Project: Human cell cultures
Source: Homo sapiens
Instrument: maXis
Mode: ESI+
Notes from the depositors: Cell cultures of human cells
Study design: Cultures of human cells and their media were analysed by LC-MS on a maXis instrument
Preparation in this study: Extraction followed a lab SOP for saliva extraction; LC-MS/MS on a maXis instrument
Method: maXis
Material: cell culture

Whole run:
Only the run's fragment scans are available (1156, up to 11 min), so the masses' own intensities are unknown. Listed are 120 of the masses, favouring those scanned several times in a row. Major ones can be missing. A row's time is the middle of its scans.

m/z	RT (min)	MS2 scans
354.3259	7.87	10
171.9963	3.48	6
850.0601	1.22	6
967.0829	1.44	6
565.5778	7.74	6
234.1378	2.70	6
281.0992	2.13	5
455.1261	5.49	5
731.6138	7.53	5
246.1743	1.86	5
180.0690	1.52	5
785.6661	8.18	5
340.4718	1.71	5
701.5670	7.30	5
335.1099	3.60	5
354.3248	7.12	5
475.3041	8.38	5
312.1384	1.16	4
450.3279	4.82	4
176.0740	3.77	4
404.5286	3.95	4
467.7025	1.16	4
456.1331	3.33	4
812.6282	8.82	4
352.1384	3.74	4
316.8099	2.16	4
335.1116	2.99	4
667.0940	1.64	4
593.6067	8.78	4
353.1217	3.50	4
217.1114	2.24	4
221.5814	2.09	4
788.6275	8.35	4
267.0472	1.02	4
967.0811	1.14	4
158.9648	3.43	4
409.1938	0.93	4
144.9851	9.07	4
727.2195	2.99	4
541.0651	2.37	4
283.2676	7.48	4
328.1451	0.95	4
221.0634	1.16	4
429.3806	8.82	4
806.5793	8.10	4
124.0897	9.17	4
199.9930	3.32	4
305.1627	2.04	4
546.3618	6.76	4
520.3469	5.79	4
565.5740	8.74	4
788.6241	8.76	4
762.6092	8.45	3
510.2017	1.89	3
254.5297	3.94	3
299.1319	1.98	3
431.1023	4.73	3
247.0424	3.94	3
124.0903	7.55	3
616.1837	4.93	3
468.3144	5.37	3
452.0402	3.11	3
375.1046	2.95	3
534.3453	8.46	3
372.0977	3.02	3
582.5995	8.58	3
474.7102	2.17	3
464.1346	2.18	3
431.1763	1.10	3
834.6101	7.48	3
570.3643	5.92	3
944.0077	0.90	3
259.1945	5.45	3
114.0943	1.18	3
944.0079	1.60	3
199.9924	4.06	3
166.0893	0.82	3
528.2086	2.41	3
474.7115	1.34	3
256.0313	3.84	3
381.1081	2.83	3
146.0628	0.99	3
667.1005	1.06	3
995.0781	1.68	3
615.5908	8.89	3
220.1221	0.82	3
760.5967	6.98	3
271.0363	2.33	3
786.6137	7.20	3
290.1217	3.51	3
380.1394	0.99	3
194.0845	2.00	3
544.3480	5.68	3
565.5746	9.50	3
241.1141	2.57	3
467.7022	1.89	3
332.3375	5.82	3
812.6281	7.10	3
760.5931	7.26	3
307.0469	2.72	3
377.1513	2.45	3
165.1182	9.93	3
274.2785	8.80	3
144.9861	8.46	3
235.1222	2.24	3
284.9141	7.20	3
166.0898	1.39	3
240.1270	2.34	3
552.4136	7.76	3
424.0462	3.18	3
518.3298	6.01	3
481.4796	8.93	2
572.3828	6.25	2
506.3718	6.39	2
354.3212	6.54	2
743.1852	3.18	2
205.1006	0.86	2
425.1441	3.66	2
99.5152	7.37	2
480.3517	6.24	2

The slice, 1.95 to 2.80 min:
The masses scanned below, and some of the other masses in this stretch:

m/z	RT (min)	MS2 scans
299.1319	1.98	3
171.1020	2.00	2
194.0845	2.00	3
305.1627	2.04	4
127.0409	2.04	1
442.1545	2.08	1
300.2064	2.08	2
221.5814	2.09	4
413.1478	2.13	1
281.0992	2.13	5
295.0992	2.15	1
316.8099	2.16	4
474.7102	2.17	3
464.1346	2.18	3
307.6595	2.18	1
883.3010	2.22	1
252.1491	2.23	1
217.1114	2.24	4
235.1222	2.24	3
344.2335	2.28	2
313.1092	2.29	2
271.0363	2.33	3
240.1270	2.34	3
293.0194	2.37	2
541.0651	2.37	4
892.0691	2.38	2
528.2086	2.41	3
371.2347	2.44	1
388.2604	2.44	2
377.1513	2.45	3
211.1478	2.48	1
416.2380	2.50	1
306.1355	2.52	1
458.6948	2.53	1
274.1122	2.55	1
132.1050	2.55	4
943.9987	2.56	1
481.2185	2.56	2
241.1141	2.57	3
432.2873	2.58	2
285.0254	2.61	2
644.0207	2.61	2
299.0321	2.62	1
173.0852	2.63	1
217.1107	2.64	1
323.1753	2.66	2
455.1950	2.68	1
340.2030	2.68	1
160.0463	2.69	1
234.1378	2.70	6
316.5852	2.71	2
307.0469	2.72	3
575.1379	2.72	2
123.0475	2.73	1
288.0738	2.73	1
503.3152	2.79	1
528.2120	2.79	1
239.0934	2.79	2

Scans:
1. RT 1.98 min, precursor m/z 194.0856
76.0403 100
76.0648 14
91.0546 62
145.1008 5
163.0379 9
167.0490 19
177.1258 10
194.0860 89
Formula candidates: C7H16NO3S+, score 0.59. If right, neutral C7H15NO3S, [M+H]+. Under C7H16NO3S+: fragments: 91.0546 C7H7+, 76.0403 C2H6NO2+. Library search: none.

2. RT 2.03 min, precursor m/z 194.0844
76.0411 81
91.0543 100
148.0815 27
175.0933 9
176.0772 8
Formula candidates: C10H12NO3+, score 0.65; C7H16NO3S+, score 0.35. If right, neutral C10H11NO3, [M+H]+. Under C10H12NO3+: assigned product ions: 91.0543 C7H7+, 76.0411 C2H6NO2+. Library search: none.

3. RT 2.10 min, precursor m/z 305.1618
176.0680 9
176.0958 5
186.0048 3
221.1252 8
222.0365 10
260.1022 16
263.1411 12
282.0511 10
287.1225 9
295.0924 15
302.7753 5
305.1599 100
Ion formula probably C12H26NaO7+. Another ion of the same compound would help confirm this.

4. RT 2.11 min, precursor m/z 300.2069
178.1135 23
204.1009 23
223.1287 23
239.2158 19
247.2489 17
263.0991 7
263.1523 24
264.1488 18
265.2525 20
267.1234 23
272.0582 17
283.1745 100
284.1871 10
Ion formula probably C12H30NO7+. This scan alone may not settle the call. Much of the strong signal is not assigned to this ion.

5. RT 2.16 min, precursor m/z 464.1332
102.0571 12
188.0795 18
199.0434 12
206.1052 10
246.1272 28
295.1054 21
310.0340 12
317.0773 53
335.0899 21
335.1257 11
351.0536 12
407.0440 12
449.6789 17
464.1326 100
C19H19N7O6, seen as [M+Na]+; assigned to folic acid, Nc1nc(=O)c2nc(CNc3ccc(C(=O)NC(CCC(=O)O)C(=O)O)cc3)cnc2[nH]1. (p = 0.91). Likely class: Carboxylic acids and derivatives.
Chance of each structure for C19H19N7O6 [M+Na]+:
  folic acid, Nc1nc(=O)c2nc(CNc3ccc(C(=O)NC(CCC(=O)O)C(=O)O)cc3)cnc2[nH]1, p=91%
  none of these, p=9%
Peak assignments:
  102.0571 C4H8NO2+
  464.1326 C19H19N7NaO6+ (precursor)

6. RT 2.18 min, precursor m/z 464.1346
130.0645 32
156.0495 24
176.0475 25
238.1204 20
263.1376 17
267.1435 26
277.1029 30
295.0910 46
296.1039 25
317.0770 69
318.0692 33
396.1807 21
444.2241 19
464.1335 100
Tentatively folic acid, Nc1nc(=O)c2nc(CNc3ccc(C(=O)NC(CCC(=O)O)C(=O)O)cc3)cnc2[nH]1 or a related isomer (C19H19N7O6, [M+Na]+). (p = 0.60).
Chance of each structure for C19H19N7O6 [M+Na]+:
  folic acid, Nc1nc(=O)c2nc(CNc3ccc(C(=O)NC(CCC(=O)O)C(=O)O)cc3)cnc2[nH]1, p=39%
  Nc1nc(N)c2nc(COc3ccc(C(=O)NC(CCC(=O)O)C(=O)O)cc3)cnc2n1, p=4%
  Nc1ncc2nc(CNc3ccc(C(=O)NC(CCC(=O)O)C(=O)O)c(O)c3)cnc2n1 (in silico), p=3%
  none of these, p=54%

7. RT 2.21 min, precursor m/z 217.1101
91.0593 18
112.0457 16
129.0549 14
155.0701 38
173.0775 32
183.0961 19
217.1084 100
Composition C10H17O5+; not identified further. This scan alone may not settle the call.

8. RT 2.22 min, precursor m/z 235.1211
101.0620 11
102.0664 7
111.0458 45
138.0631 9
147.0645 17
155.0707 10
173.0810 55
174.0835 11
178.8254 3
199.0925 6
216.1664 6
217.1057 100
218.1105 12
Likely formula C10H18O6 ([M+H]+, ion C10H19O6+). (p = 0.95).
Chance of each structure for C10H18O6 [M+H]+:
  6-[2-(2-hydroxyethoxy)ethoxy]-6-oxohexanoic acid, O=C(O)CCCCC(=O)OCCOCCO, p=53%
  bis(2-hydroxyethyl) hexanedioate, O=C(CCCCC(=O)OCCO)OCCO, p=18%
  none of these, p=29%
Peak assignments:
  111.0458 C6H7O2+
  147.0645 C6H11O4+ (loss of C4H8O2)
  155.0707 C8H11O3+
  173.0810 C8H13O4+ (loss of C2H6O2)
  217.1057 C10H17O5+ (loss of H2O)

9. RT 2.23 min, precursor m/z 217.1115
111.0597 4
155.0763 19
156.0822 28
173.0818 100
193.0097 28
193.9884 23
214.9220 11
Formula candidates: C11H13N4O+, score 0.13. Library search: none.

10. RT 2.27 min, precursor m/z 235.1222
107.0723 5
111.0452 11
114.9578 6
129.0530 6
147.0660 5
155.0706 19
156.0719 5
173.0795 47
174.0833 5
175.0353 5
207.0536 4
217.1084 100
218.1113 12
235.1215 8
Likely formula C10H18O6 ([M+H]+, ion C10H19O6+). This scan alone may not settle the call. (p = 0.85).
Chance of each structure for C10H18O6 [M+H]+:
  bis(2-hydroxyethyl) hexanedioate, O=C(CCCCC(=O)OCCO)OCCO, p=21%
  6-[2-(2-hydroxyethoxy)ethoxy]-6-oxohexanoic acid, O=C(O)CCCCC(=O)OCCOCCO, p=11%
  none of these, p=68%
Peak assignments:
  107.0723 C4H11O3+ (loss of C6H8O3)
  111.0452 C6H7O2+
  147.0660 C6H11O4+ (loss of C4H8O2)
  155.0706 C8H11O3+
  217.1084 C10H17O5+ (loss of H2O)

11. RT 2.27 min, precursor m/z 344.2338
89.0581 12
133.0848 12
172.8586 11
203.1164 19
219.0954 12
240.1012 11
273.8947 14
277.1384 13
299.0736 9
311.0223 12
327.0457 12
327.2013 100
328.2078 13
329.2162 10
Ion formula probably C14H34NO8+. This scan alone may not settle the call.

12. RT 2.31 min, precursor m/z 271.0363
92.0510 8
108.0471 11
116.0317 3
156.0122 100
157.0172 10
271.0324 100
C9H10N4O2S2, seen as [M+H]+; assigned to sulfamethizole, Cc1nnc(NS(=O)(=O)c2ccc(N)cc2)s1. (p = 0.93). Likely class: Benzene and substituted derivatives.
Chance of each structure for C9H10N4O2S2 [M+H]+:
  sulfamethizole, Cc1nnc(NS(=O)(=O)c2ccc(N)cc2)s1, p=93%
  none of these, p=7%
Peak assignments:
  92.0510 C6H6N+ (*c1ccc(N)cc1)
  156.0122 C6H6NO2S+ (*S(=O)(=O)c1ccc(N)cc1)
  271.0324 C9H11N4O2S2+ (precursor)

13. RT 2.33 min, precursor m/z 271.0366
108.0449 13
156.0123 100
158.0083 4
C9H10N4O2S2, seen as [M+H]+; assigned to sulfamethizole, Cc1nnc(NS(=O)(=O)c2ccc(N)cc2)s1. (p = 0.94). Likely class: Benzene and substituted derivatives.
Chance of each structure for C9H10N4O2S2 [M+H]+:
  sulfamethizole, Cc1nnc(NS(=O)(=O)c2ccc(N)cc2)s1, p=94%
  none of these, p=6%
Peak assignments:
  108.0449 C6H6NO+ (loss of C3H5N3OS2)
  156.0123 C6H6NO2S+ (*S(=O)(=O)c1ccc(N)cc1)

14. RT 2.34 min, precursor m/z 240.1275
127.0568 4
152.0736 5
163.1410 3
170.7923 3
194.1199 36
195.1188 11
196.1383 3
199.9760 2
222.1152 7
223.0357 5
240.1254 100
Ion formula probably C12H18NO4+. This scan alone may not settle the call. (p = 0.73).
Peak assignments:
  194.1199 C11H16NO2+ (loss of CH2O2)
  222.1152 C12H16NO3+ (loss of H2O)
  240.1254 C12H18NO4+ (precursor)

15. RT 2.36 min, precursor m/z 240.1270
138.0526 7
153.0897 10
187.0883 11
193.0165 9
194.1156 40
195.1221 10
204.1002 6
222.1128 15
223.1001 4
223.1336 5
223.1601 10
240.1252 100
Ion formula probably C12H18NO4+. This scan alone may not settle the call.

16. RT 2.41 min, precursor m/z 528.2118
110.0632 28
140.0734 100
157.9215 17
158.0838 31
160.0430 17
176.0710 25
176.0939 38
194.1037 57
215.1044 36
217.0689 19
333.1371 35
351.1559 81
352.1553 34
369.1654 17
Formula candidates: C28H29F3N3O4+, score 0.10. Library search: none.

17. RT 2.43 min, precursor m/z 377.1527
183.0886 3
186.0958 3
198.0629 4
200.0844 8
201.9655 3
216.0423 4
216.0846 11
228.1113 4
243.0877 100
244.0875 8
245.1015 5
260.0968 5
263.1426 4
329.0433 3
Tentatively Riboflavin, Cc1cc2nc3c(=O)[nH]c(=O)nc-3n(CC(O)C(O)C(O)CO)c2cc1C (C17H20N4O6, [M+H]+). (p = 0.62).
Chance of each structure for C17H20N4O6 [M+H]+:
  Riboflavin, Cc1cc2nc3c(=O)[nH]c(=O)nc-3n(CC(O)C(O)C(O)CO)c2cc1C, p=62%
  none of these, p=38%
Peak assignments:
  216.0423 C10H6N3O3+ (loss of C7H15NO3)
  244.0875 C16H10N3+
  245.1015 C11H17O6+ (loss of C6H4N4)
  263.1426 C14H19N2O3+ (loss of C3H2N2O3)

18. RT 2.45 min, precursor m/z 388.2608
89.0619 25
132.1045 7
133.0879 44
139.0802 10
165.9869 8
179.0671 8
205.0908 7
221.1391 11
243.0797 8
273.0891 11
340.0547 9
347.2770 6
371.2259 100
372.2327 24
Likely Octaethylene glycol, OCCOCCOCCOCCOCCOCCOCCOCCO (C16H34O9, [M+NH4]+). This scan alone may not settle the call. (p = 0.79).
Chance of each structure for C16H34O9 [M+NH4]+:
  Octaethylene glycol, OCCOCCOCCOCCOCCOCCOCCOCCO, p=79%
  none of these, p=21%
Peak assignments:
  89.0619 C4H9O2+ (*CCOCCO)
  133.0879 C6H13O3+ (*CCOCCOCCO)
  371.2259 C16H35O9+ (loss of NH3)

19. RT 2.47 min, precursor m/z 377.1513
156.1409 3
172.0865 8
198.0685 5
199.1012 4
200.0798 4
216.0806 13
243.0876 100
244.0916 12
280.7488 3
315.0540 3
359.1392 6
C17H20N4O6, seen as [M+H]+; assigned to Riboflavin, Cc1cc2nc3c(=O)[nH]c(=O)nc-3n(CC(O)C(O)C(O)CO)c2cc1C. (p = 0.92). Likely class: Pteridines and derivatives.
Chance of each structure for C17H20N4O6 [M+H]+:
  Riboflavin, Cc1cc2nc3c(=O)[nH]c(=O)nc-3n(CC(O)C(O)C(O)CO)c2cc1C, p=92%
  none of these, p=8%
Peak assignments:
  172.0865 C10H10N3+
  216.0806 C16H10N+
  359.1392 C17H19N4O5+ (loss of H2O)

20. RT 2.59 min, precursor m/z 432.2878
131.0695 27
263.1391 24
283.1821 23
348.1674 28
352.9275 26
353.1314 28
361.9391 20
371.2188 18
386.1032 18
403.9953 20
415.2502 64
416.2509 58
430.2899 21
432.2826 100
Composition C18H42NO10+; not identified further. This scan alone may not settle the call.

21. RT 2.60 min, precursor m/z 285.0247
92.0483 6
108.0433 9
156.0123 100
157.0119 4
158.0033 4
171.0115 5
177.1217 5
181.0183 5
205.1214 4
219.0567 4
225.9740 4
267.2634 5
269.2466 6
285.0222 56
Likely Sulfachloropyridazine, Nc1ccc(S(=O)(=O)Nc2ccc(Cl)nn2)cc1 (C10H9ClN4O2S, [M+H]+). (p = 0.87). Likely class: Benzene and substituted derivatives.
Chance of each structure for C10H9ClN4O2S [M+H]+:
  Sulfachloropyridazine, Nc1ccc(S(=O)(=O)Nc2ccc(Cl)nn2)cc1, p=87%
  Sulfaclozine, Nc1ccc(S(=O)(=O)Nc2cncc(Cl)n2)cc1, p=4%
  none of these, p=9%
Peak assignments:
  92.0483 C6H6N+ (*c1ccc(N)cc1)
  156.0123 C6H6NO2S+ (*S(=O)(=O)c1ccc(N)cc1)
  285.0222 C10H10ClN4O2S+ (precursor)

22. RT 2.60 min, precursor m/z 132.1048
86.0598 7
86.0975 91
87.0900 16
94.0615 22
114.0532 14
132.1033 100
By mass alone: 86.0975 C5H12N+. Formula: undetermined. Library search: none.

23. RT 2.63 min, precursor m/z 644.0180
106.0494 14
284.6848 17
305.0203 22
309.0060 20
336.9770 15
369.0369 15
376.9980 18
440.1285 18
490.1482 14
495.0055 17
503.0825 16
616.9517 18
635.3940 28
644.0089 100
By mass alone: 106.0494 C3H8NO3+. Formula: undetermined. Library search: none.

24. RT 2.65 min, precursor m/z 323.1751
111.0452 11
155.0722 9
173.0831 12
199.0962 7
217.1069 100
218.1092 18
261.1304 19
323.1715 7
Likely bis[2-(2-hydroxyethoxy)ethyl] hexanedioate, O=C(CCCCC(=O)OCCOCCO)OCCOCCO (C14H26O8, [M+H]+). (p = 0.71). Likely class: Fatty Acyls.
Chance of each structure for C14H26O8 [M+H]+:
  bis[2-(2-hydroxyethoxy)ethyl] hexanedioate, O=C(CCCCC(=O)OCCOCCO)OCCOCCO, p=71%
  none of these, p=29%
Peak assignments:
  111.0452 C6H7O2+
  155.0722 C8H11O3+
  173.0831 C8H13O4+ (loss of C6H14O4)
  217.1069 C10H17O5+ (*C(=O)CCCCC(=O)OCCOCCO)
  323.1715 C14H27O8+ (precursor)

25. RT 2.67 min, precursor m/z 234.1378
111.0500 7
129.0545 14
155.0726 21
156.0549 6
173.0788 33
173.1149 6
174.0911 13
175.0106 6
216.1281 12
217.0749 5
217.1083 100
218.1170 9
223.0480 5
Tentatively Lactone G (AA-DEG), O=C1CCCCC(=O)OCCOCCO1 (C10H16O5, [M+NH4]+). This scan alone may not settle the call. (p = 0.55).
Chance of each structure for C10H16O5 [M+NH4]+:
  Lactone G (AA-DEG), O=C1CCCCC(=O)OCCOCCO1, p=55%
  6-(2-ethenoxyethoxy)-6-oxohexanoic acid, C=COCCOC(=O)CCCCC(=O)O, p=3%
  none of these, p=42%
Peak assignments:
  129.0545 C6H9O3+ (loss of C4H11NO2)
  155.0726 C8H11O3+
  217.1083 C10H17O5+ (loss of NH3)

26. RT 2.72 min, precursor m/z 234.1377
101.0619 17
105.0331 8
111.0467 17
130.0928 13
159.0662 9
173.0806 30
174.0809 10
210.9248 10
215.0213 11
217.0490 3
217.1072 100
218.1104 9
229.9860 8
Tentatively Lactone G (AA-DEG), O=C1CCCCC(=O)OCCOCCO1 (C10H16O5, [M+NH4]+). This scan alone may not settle the call. (p = 0.54).
Chance of each structure for C10H16O5 [M+NH4]+:
  Lactone G (AA-DEG), O=C1CCCCC(=O)OCCOCCO1, p=54%
  6-(2-ethenoxyethoxy)-6-oxohexanoic acid, C=COCCOC(=O)CCCCC(=O)O, p=3%
  none of these, p=43%
Peak assignments:
  101.0619 C5H9O2+ (loss of C5H11NO3)
  105.0331 C7H5O+
  159.0662 C7H11O4+ (loss of C3H9NO)
  173.0806 C8H13O4+ (loss of C2H7NO)
  217.1072 C10H17O5+ (loss of NH3)

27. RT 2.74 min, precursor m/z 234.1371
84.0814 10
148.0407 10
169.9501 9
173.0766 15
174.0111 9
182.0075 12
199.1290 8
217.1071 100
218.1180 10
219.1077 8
Likely Lactone G (AA-DEG), O=C1CCCCC(=O)OCCOCCO1 (C10H16O5, [M+NH4]+). This scan alone may not settle the call. (p = 0.84).
Chance of each structure for C10H16O5 [M+NH4]+:
  Lactone G (AA-DEG), O=C1CCCCC(=O)OCCOCCO1, p=84%
  none of these, p=16%
Peak assignments:
  217.1071 C10H17O5+ (loss of NH3)

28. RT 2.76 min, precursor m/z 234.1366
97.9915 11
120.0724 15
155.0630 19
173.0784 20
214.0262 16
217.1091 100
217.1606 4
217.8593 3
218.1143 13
Likely Lactone G (AA-DEG), O=C1CCCCC(=O)OCCOCCO1 (C10H16O5, [M+NH4]+). This scan alone may not settle the call. (p = 0.83).
Chance of each structure for C10H16O5 [M+NH4]+:
  Lactone G (AA-DEG), O=C1CCCCC(=O)OCCOCCO1, p=83%
  none of these, p=17%
Peak assignments:
  217.1091 C10H17O5+ (loss of NH3)

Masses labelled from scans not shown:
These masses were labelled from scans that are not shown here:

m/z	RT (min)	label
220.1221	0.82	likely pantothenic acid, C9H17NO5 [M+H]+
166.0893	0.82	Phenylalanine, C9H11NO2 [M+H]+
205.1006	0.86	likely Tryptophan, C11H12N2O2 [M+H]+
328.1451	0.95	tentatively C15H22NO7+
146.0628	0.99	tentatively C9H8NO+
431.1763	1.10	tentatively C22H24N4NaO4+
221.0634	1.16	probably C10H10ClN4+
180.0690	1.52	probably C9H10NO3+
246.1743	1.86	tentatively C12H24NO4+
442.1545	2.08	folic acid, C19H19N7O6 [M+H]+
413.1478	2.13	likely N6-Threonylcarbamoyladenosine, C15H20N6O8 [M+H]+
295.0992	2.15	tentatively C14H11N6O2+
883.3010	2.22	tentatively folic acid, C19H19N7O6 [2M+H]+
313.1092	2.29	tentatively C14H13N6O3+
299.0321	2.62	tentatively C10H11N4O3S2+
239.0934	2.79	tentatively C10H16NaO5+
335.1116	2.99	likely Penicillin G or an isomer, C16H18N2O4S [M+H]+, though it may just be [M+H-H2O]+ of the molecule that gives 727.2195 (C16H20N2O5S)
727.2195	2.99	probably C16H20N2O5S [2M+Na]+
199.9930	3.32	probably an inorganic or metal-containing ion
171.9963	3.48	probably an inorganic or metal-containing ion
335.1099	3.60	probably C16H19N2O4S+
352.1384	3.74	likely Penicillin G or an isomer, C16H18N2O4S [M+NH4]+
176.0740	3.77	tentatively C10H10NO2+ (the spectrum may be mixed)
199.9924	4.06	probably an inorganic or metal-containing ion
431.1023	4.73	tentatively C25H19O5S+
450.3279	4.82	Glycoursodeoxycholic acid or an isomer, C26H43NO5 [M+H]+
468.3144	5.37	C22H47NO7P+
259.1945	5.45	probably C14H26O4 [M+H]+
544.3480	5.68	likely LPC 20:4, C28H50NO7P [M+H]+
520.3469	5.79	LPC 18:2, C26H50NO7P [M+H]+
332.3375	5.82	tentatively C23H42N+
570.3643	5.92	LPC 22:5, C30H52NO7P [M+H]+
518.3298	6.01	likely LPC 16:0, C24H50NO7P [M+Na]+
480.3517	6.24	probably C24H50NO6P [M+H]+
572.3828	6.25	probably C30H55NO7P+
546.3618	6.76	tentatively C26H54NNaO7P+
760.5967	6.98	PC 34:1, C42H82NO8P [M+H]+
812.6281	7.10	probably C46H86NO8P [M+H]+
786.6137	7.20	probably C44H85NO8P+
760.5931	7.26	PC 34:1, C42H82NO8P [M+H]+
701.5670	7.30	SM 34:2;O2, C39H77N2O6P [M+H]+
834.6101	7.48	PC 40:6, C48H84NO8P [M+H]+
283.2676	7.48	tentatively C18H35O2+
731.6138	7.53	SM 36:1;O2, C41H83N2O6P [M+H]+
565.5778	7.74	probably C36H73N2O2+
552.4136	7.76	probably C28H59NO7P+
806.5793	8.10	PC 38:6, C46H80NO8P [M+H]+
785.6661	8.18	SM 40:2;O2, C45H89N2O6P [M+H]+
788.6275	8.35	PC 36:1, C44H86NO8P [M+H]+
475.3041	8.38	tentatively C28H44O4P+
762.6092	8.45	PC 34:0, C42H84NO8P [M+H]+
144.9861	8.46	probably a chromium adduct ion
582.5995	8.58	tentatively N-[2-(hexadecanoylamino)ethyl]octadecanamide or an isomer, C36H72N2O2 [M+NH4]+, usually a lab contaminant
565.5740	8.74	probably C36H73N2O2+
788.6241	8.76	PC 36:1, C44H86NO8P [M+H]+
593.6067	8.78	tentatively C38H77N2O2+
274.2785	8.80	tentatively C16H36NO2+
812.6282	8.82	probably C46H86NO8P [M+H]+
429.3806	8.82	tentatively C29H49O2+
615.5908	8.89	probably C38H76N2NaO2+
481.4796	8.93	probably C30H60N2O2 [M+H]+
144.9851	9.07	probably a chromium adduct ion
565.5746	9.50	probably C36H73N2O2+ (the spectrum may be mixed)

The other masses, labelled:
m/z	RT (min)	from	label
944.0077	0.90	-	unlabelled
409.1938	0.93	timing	probably [2M+H]+ of the molecule that gives 205.1006 (likely Tryptophan)
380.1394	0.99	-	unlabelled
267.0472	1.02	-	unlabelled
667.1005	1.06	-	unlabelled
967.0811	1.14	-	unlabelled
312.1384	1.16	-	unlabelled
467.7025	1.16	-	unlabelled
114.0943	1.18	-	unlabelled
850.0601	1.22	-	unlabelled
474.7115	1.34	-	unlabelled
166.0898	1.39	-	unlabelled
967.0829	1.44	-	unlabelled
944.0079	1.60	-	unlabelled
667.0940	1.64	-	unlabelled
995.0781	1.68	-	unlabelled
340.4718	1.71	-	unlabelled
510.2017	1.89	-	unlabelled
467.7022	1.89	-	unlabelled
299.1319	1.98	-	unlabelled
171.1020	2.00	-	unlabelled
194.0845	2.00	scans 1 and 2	unlabelled
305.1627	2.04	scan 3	tentatively C12H26NaO7+
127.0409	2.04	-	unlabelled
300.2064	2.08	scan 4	tentatively C12H30NO7+ (the spectrum may be mixed)
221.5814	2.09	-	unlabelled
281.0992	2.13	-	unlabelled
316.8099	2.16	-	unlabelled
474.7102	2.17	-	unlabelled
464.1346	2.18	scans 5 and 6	folic acid, C19H19N7O6 [M+Na]+
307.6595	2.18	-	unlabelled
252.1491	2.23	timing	probably [M+NH4]+ of the molecule that gives 235.1222 (C10H18O6)
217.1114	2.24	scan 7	probably C10H17O5+
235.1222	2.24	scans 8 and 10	probably C10H18O6 [M+H]+
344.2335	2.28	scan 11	tentatively C14H34NO8+
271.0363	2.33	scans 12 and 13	sulfamethizole, C9H10N4O2S2 [M+H]+, often an added standard
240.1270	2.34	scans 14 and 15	tentatively C12H18NO4+
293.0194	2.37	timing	probably [M+Na]+ of the molecule that gives 271.0363 (sulfamethizole), often an added standard
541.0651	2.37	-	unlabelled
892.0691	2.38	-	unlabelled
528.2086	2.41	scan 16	unlabelled
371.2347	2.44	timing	probably [M+H]+ of the molecule that gives 388.2604 (likely Octaethylene glycol), usually a lab contaminant
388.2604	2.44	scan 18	likely Octaethylene glycol, C16H34O9 [M+NH4]+, usually a lab contaminant
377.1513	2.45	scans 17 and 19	Riboflavin, C17H20N4O6 [M+H]+
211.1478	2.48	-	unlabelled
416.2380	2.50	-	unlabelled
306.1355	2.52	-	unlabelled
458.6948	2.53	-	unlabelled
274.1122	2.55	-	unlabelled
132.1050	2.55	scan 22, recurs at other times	unlabelled (perhaps background, or a peak's tail)
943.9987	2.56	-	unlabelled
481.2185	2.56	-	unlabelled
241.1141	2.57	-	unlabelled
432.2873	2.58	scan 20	probably C18H42NO10+
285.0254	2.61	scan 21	likely Sulfachloropyridazine, C10H9ClN4O2S [M+H]+, often an added standard
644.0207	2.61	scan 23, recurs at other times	unlabelled (perhaps background, or a peak's tail)
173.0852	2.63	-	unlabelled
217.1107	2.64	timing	probably [M+H]+ of the molecule that gives 234.1378 (likely Lactone G (AA-DEG)), usually a lab contaminant
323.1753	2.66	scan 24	likely bis[2-(2-hydroxyethoxy)ethyl] hexanedioate, C14H26O8 [M+H]+, usually a lab contaminant
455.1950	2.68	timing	probably [2M+Na]+ of the molecule that gives 234.1378 (likely Lactone G (AA-DEG)), usually a lab contaminant
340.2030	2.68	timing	probably [M+NH4]+ of the molecule that gives 323.1753 (likely bis[2-(2-hydroxyethoxy)ethyl] hexanedioate), usually a lab contaminant
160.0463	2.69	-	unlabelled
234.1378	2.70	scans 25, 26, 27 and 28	likely Lactone G (AA-DEG), C10H16O5 [M+NH4]+, usually a lab contaminant
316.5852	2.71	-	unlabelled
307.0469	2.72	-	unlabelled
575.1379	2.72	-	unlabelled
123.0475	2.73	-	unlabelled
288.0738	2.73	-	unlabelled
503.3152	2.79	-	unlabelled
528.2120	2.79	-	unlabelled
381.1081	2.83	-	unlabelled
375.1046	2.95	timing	probably [M+Na]+ of the molecule that gives 727.2195 (C16H20N2O5S)
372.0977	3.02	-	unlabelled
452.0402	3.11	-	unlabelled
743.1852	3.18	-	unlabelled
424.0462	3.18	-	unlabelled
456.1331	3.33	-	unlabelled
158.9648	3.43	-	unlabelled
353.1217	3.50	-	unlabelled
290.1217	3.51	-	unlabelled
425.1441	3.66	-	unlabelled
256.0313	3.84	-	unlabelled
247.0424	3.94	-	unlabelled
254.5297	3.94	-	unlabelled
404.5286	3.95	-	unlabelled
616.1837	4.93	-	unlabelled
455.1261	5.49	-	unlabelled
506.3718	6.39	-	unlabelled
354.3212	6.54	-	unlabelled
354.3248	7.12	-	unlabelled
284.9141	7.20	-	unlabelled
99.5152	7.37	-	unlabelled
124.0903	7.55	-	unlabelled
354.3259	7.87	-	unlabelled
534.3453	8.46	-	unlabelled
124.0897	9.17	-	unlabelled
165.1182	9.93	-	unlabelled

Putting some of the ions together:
- At 0.86 min, 2 masses probably come from one molecule, likely Tryptophan (C11H12N2O2): 205.1006 [M+H]+ and 409.1938 [2M+H]+.
- At 2.24 min, 2 masses probably come from one molecule, C10H18O6: 235.1222 [M+H]+ and 252.1491 [M+NH4]+.
- At 2.33 min, 2 masses probably come from one molecule, sulfamethizole (C9H10N4O2S2), often an added standard: 271.0363 [M+H]+ and 293.0194 [M+Na]+.
- At 2.44 min, 2 masses probably come from one molecule, likely Octaethylene glycol (C16H34O9), usually a lab contaminant: 388.2604 [M+NH4]+ and 371.2347 [M+H]+.
- At 2.66 min, 2 masses probably come from one molecule, likely bis[2-(2-hydroxyethoxy)ethyl] hexanedioate (C14H26O8), usually a lab contaminant: 323.1753 [M+H]+ and 340.2030 [M+NH4]+.
- At 2.70 min, 3 masses probably come from one molecule, likely Lactone G (AA-DEG) (C10H16O5), usually a lab contaminant: 234.1378 [M+NH4]+, 217.1107 [M+H]+ and 455.1950 [2M+Na]+.
- At 2.99 min, 2 masses probably come from one molecule, C16H20N2O5S: 727.2195 [2M+Na]+ and 375.1046 [M+Na]+.